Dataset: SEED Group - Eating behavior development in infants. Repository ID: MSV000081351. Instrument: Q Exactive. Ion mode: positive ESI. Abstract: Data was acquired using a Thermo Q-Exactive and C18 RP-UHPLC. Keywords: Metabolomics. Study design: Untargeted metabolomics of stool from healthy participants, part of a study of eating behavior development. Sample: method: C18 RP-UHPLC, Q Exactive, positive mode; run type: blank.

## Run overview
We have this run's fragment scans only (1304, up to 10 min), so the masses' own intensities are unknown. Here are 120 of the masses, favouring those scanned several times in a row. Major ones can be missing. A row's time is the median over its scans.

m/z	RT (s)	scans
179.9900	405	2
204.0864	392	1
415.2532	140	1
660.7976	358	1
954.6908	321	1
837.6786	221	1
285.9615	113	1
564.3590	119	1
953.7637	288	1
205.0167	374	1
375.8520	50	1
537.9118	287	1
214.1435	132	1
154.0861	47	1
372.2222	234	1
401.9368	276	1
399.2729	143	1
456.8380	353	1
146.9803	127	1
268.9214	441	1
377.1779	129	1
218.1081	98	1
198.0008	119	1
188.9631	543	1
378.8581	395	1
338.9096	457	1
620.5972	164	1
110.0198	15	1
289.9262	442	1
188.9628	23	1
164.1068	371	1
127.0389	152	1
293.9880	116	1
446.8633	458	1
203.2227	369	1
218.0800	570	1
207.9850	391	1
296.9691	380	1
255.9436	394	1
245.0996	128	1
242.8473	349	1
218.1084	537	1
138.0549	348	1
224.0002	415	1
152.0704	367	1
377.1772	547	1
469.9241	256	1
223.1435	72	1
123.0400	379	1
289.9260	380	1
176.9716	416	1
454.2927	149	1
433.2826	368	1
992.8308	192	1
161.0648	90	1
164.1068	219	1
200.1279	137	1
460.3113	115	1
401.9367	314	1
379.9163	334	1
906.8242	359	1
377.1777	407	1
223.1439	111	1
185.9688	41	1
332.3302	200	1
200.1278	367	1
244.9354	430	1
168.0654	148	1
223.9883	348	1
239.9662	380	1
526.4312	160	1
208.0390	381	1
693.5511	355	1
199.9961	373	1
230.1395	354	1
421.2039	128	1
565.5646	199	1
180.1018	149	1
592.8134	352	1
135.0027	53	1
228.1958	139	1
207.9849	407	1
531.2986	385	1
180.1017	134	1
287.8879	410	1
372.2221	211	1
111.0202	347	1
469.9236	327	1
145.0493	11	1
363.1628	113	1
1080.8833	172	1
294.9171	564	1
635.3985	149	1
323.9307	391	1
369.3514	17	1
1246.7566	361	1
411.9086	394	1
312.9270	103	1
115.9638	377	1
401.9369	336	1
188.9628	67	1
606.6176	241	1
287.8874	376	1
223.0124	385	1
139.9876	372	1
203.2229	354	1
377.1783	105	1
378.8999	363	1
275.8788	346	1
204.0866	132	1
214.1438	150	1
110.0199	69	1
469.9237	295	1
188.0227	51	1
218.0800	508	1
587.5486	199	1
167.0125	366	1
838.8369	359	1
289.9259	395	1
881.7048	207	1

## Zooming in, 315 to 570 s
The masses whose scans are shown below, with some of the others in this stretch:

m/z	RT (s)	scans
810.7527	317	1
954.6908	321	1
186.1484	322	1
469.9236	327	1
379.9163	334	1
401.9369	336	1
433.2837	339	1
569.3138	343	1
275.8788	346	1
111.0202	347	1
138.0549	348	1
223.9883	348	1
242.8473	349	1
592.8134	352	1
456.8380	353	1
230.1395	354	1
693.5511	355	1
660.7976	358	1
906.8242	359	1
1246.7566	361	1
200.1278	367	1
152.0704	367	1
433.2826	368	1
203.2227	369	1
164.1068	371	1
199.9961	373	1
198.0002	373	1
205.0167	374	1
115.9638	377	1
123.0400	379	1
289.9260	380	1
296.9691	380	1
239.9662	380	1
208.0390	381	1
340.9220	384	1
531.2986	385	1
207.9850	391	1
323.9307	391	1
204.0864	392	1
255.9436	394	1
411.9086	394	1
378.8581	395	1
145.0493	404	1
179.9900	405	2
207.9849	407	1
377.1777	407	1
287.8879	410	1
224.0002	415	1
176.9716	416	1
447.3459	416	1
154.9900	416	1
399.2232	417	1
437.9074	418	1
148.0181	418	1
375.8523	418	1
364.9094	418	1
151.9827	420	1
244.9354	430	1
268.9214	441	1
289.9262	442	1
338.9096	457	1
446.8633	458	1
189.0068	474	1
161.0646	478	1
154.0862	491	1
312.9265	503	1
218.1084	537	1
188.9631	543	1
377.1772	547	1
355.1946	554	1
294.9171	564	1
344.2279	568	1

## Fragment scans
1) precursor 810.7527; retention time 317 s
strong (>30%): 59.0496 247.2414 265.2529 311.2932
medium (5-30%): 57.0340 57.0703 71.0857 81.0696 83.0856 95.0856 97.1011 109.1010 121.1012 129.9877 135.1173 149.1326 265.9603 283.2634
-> Tentative composition C50H100NO6+.
Peaks:
m/z 57.0340 C3H5O+
m/z 57.0703 C4H9+
m/z 59.0496 C3H7O+
m/z 71.0857 C5H11+
m/z 81.0696 C6H9+
m/z 83.0856 C6H11+
m/z 95.0856 C7H11+
m/z 97.1011 C7H13+
m/z 109.1010 C8H13+
m/z 121.1012 C9H13+
m/z 135.1173 C10H15+
m/z 149.1326 C11H17+
m/z 247.2414 C18H31+
m/z 265.2529 C18H33O+
m/z 283.2634 C18H35O2+
m/z 311.2932 C20H39O2+

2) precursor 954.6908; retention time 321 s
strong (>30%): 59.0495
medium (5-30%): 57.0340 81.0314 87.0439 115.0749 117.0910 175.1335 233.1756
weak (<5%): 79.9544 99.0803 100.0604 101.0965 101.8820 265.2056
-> Small ions: 117.0910 C6H13O2+, 87.0439 C4H7O2+, 59.0495 C3H7O+, 57.0340 C3H5O+.

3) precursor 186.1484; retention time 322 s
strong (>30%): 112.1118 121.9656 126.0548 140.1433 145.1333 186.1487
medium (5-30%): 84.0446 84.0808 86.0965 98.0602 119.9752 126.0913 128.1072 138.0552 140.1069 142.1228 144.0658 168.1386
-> Likely formula C10H19NO2 ([M+H]+, ion C10H20NO2+).

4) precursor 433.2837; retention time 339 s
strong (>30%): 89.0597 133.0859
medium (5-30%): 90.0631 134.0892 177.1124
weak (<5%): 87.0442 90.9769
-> [M+NH4]+ of C18H38O10; best candidate, uncertain: Nonaethylene glycol, OCCOCCOCCOCCOCCOCCOCCOCCOCCO. What was isolated is the M+1 isotope of that ion. (p = 0.54)

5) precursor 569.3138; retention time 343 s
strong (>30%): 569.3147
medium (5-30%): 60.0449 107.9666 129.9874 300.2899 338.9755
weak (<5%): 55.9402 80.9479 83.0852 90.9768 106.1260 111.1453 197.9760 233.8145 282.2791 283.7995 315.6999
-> Small ions: 83.0852 C6H11+, 60.0449 C2H6NO+.

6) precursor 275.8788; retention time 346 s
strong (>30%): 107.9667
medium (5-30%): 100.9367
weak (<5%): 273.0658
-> Likely inorganic or metal-containing ion. (p = 0.65)

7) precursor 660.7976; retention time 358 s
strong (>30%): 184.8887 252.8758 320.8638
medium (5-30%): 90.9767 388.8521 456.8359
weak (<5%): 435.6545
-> Likely inorganic or metal-containing ion. (p = 0.80)

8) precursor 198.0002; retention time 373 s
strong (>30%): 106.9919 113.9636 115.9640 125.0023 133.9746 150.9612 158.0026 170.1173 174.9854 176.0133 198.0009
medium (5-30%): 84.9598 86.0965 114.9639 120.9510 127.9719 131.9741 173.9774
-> Likely inorganic or metal-containing ion. (p = 0.80)

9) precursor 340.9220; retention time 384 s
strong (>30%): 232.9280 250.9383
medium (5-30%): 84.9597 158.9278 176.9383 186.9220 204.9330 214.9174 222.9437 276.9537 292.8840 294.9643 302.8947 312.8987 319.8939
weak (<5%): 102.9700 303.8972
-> Likely inorganic or metal-containing ion. (p = 0.65)

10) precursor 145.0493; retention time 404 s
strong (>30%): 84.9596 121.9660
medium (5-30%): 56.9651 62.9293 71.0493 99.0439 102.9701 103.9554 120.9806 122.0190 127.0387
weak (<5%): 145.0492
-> Tentative composition C6H9O4+. Much of the strong signal is not assigned to this ion.

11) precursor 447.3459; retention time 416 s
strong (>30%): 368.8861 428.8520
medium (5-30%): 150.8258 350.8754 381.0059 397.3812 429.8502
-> Tentative composition C28H47O4+. A better scan would help confirm this. Much of the strong signal is not assigned to this ion.

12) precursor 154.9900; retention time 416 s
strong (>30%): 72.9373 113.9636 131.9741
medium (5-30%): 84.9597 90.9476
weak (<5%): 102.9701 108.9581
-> Likely inorganic or metal-containing ion. (p = 0.80)

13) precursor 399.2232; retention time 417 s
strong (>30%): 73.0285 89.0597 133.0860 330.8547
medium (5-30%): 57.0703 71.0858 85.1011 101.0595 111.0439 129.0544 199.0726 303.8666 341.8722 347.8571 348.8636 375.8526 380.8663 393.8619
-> Tentative composition C17H35O10+. (p = 0.63).
Peaks:
m/z 57.0703 C4H9+
m/z 71.0858 C5H11+
m/z 73.0285 C3H5O2+
m/z 85.1011 C6H13+
m/z 89.0597 C4H9O2+
m/z 101.0595 C5H9O2+
m/z 111.0439 C6H7O2+
m/z 129.0544 C6H9O3+
m/z 133.0860 C6H13O3+
Ranked candidates for C17H34O10 [M+H]+:
O=C(O)CCOCCOCCOCCOCCOCCOCCOCCO: 0.36
other: 0.64

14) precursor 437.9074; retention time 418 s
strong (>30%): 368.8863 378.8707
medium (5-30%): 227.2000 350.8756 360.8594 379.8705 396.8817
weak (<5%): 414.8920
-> Likely inorganic or metal-containing ion. (p = 0.80)

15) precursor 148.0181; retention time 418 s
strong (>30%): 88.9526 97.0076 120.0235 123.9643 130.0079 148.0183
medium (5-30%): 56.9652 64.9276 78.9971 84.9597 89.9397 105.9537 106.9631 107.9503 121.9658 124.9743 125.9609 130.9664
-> Precursor loses H2O to 130.0079, CO to 120.0235.

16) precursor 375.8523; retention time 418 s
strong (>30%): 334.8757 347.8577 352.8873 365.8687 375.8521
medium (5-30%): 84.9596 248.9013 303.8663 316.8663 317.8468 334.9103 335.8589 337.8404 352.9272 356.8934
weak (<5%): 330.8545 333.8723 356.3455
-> Likely inorganic or metal-containing ion. (p = 0.80)

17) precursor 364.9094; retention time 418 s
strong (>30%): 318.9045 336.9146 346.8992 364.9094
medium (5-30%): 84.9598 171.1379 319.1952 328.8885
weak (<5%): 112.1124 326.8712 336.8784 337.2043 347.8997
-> Likely inorganic or metal-containing ion. (p = 0.80)

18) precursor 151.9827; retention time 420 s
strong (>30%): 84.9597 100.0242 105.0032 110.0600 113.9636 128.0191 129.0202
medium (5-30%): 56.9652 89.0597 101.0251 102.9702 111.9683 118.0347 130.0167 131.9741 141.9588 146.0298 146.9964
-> Unknown.

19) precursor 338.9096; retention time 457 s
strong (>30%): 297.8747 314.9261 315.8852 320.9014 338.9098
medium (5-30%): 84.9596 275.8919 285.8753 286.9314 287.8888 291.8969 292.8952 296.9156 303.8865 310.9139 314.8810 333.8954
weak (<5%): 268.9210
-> Likely inorganic or metal-containing ion. (p = 0.80)

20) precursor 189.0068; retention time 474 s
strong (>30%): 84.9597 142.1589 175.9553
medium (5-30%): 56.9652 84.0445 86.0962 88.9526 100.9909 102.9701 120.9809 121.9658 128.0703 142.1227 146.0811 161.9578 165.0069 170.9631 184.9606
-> Precursor loses C5H8O4 to 56.9652. Small ions: 84.0445 C4H6NO+.

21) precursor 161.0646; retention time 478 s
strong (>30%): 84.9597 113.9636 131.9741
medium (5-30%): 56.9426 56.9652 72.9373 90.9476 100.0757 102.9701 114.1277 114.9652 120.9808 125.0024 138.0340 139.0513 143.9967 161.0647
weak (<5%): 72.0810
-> No confident match or formula.

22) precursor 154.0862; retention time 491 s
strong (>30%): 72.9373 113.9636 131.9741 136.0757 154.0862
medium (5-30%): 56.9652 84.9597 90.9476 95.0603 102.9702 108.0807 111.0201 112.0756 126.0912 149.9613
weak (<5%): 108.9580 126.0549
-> Ion formula C8H12NO2+; adduct and structure open. A better scan would help confirm this. Much of the strong signal is not assigned to this ion.

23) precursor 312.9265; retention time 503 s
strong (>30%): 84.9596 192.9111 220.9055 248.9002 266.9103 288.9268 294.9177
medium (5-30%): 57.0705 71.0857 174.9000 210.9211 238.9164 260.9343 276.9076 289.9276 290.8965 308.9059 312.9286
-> Likely inorganic or metal-containing ion. (p = 0.80)

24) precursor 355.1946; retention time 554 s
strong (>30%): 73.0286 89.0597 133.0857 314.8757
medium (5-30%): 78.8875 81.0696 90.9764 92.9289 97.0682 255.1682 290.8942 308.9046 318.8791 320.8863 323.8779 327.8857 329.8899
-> Likely formula C15H30O9 ([M+H]+, ion C15H31O9+). (p = 0.74).
Peaks:
m/z 73.0286 C3H5O2+
m/z 81.0696 C6H9+
m/z 89.0597 C4H9O2+
m/z 133.0857 C6H13O3+
Ranked candidates for C15H30O9 [M+H]+:
O=C(O)CCOCCOCCOCCOCCOCCOCCO: 0.23
O=COCCOCCOCCOCCOCCOCCOCCO (in silico): 0.12
other: 0.65

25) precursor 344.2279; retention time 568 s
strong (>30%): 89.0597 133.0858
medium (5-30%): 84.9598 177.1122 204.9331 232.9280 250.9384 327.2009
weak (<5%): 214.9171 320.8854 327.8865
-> [M+NH4]+ of C14H30O8; best candidate, uncertain: heptaethylene glycol, OCCOCCOCCOCCOCCOCCOCCO. Another ion of the same compound would help confirm this. (p = 0.54).
Peaks:
m/z 89.0597 C4H9O2+
m/z 133.0858 C6H13O3+
m/z 177.1122 C8H17O4+
m/z 327.2009 C14H31O8+ loss of NH3

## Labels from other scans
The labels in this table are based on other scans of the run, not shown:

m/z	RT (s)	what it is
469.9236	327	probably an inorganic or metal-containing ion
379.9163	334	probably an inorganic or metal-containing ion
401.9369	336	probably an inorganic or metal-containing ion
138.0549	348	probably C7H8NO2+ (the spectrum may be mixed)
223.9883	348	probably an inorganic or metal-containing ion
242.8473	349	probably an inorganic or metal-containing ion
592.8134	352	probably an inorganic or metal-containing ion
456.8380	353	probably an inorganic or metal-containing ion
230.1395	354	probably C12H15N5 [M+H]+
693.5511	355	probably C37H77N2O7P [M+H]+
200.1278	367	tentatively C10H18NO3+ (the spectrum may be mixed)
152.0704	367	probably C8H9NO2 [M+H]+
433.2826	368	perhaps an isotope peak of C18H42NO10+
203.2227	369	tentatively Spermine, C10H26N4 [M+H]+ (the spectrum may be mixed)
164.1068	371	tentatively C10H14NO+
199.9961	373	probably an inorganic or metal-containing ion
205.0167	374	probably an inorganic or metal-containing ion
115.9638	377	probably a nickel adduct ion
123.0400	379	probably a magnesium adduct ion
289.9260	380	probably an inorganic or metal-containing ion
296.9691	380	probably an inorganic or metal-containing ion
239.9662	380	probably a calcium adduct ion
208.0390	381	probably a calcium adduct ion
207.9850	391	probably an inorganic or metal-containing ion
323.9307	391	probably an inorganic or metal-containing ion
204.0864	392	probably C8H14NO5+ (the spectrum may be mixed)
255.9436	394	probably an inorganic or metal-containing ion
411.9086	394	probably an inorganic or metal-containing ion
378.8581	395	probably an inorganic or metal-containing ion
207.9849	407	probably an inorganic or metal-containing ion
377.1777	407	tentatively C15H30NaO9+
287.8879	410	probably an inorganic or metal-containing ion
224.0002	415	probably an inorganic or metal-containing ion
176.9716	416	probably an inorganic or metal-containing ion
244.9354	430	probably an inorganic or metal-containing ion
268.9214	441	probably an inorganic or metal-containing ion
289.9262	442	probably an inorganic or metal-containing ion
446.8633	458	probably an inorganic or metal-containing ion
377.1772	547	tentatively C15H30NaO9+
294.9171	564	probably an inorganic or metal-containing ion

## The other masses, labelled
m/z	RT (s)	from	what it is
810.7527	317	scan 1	tentatively C50H100NO6+
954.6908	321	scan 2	unknown
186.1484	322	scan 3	probably C10H19NO2 [M+H]+
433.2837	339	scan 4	perhaps an isotope peak of C18H42NO10+
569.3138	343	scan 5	unknown
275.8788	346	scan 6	probably an inorganic or metal-containing ion
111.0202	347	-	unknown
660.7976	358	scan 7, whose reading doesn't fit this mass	unknown
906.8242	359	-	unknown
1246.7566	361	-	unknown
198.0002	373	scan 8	probably an inorganic or metal-containing ion
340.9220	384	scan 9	probably an inorganic or metal-containing ion
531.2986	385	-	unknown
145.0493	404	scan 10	tentatively C6H9O4+ (the spectrum may be mixed)
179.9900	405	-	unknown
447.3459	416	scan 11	tentatively C28H47O4+ (the spectrum may be mixed)
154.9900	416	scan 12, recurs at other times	probably an inorganic or metal-containing ion (perhaps background, or a peak's tail)
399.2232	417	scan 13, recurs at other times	tentatively C17H35O10+ (perhaps background, or a peak's tail)
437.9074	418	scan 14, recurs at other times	probably an inorganic or metal-containing ion (perhaps background, or a peak's tail)
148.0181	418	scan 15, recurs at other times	unknown (perhaps background, or a peak's tail)
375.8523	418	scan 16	probably an inorganic or metal-containing ion
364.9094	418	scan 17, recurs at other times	probably an inorganic or metal-containing ion (perhaps background, or a peak's tail)
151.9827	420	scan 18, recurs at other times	unknown (perhaps background, or a peak's tail)
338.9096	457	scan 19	probably an inorganic or metal-containing ion
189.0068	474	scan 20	unknown
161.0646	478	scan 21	unknown
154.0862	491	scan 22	probably C8H12NO2+ (the spectrum may be mixed)
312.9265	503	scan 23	probably an inorganic or metal-containing ion
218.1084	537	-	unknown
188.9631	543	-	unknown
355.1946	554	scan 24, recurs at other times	probably C15H30O9 [M+H]+ (perhaps background, or a peak's tail)
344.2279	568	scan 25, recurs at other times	tentatively heptaethylene glycol, C14H30O8 [M+NH4]+, usually a lab contaminant (perhaps background, or a peak's tail)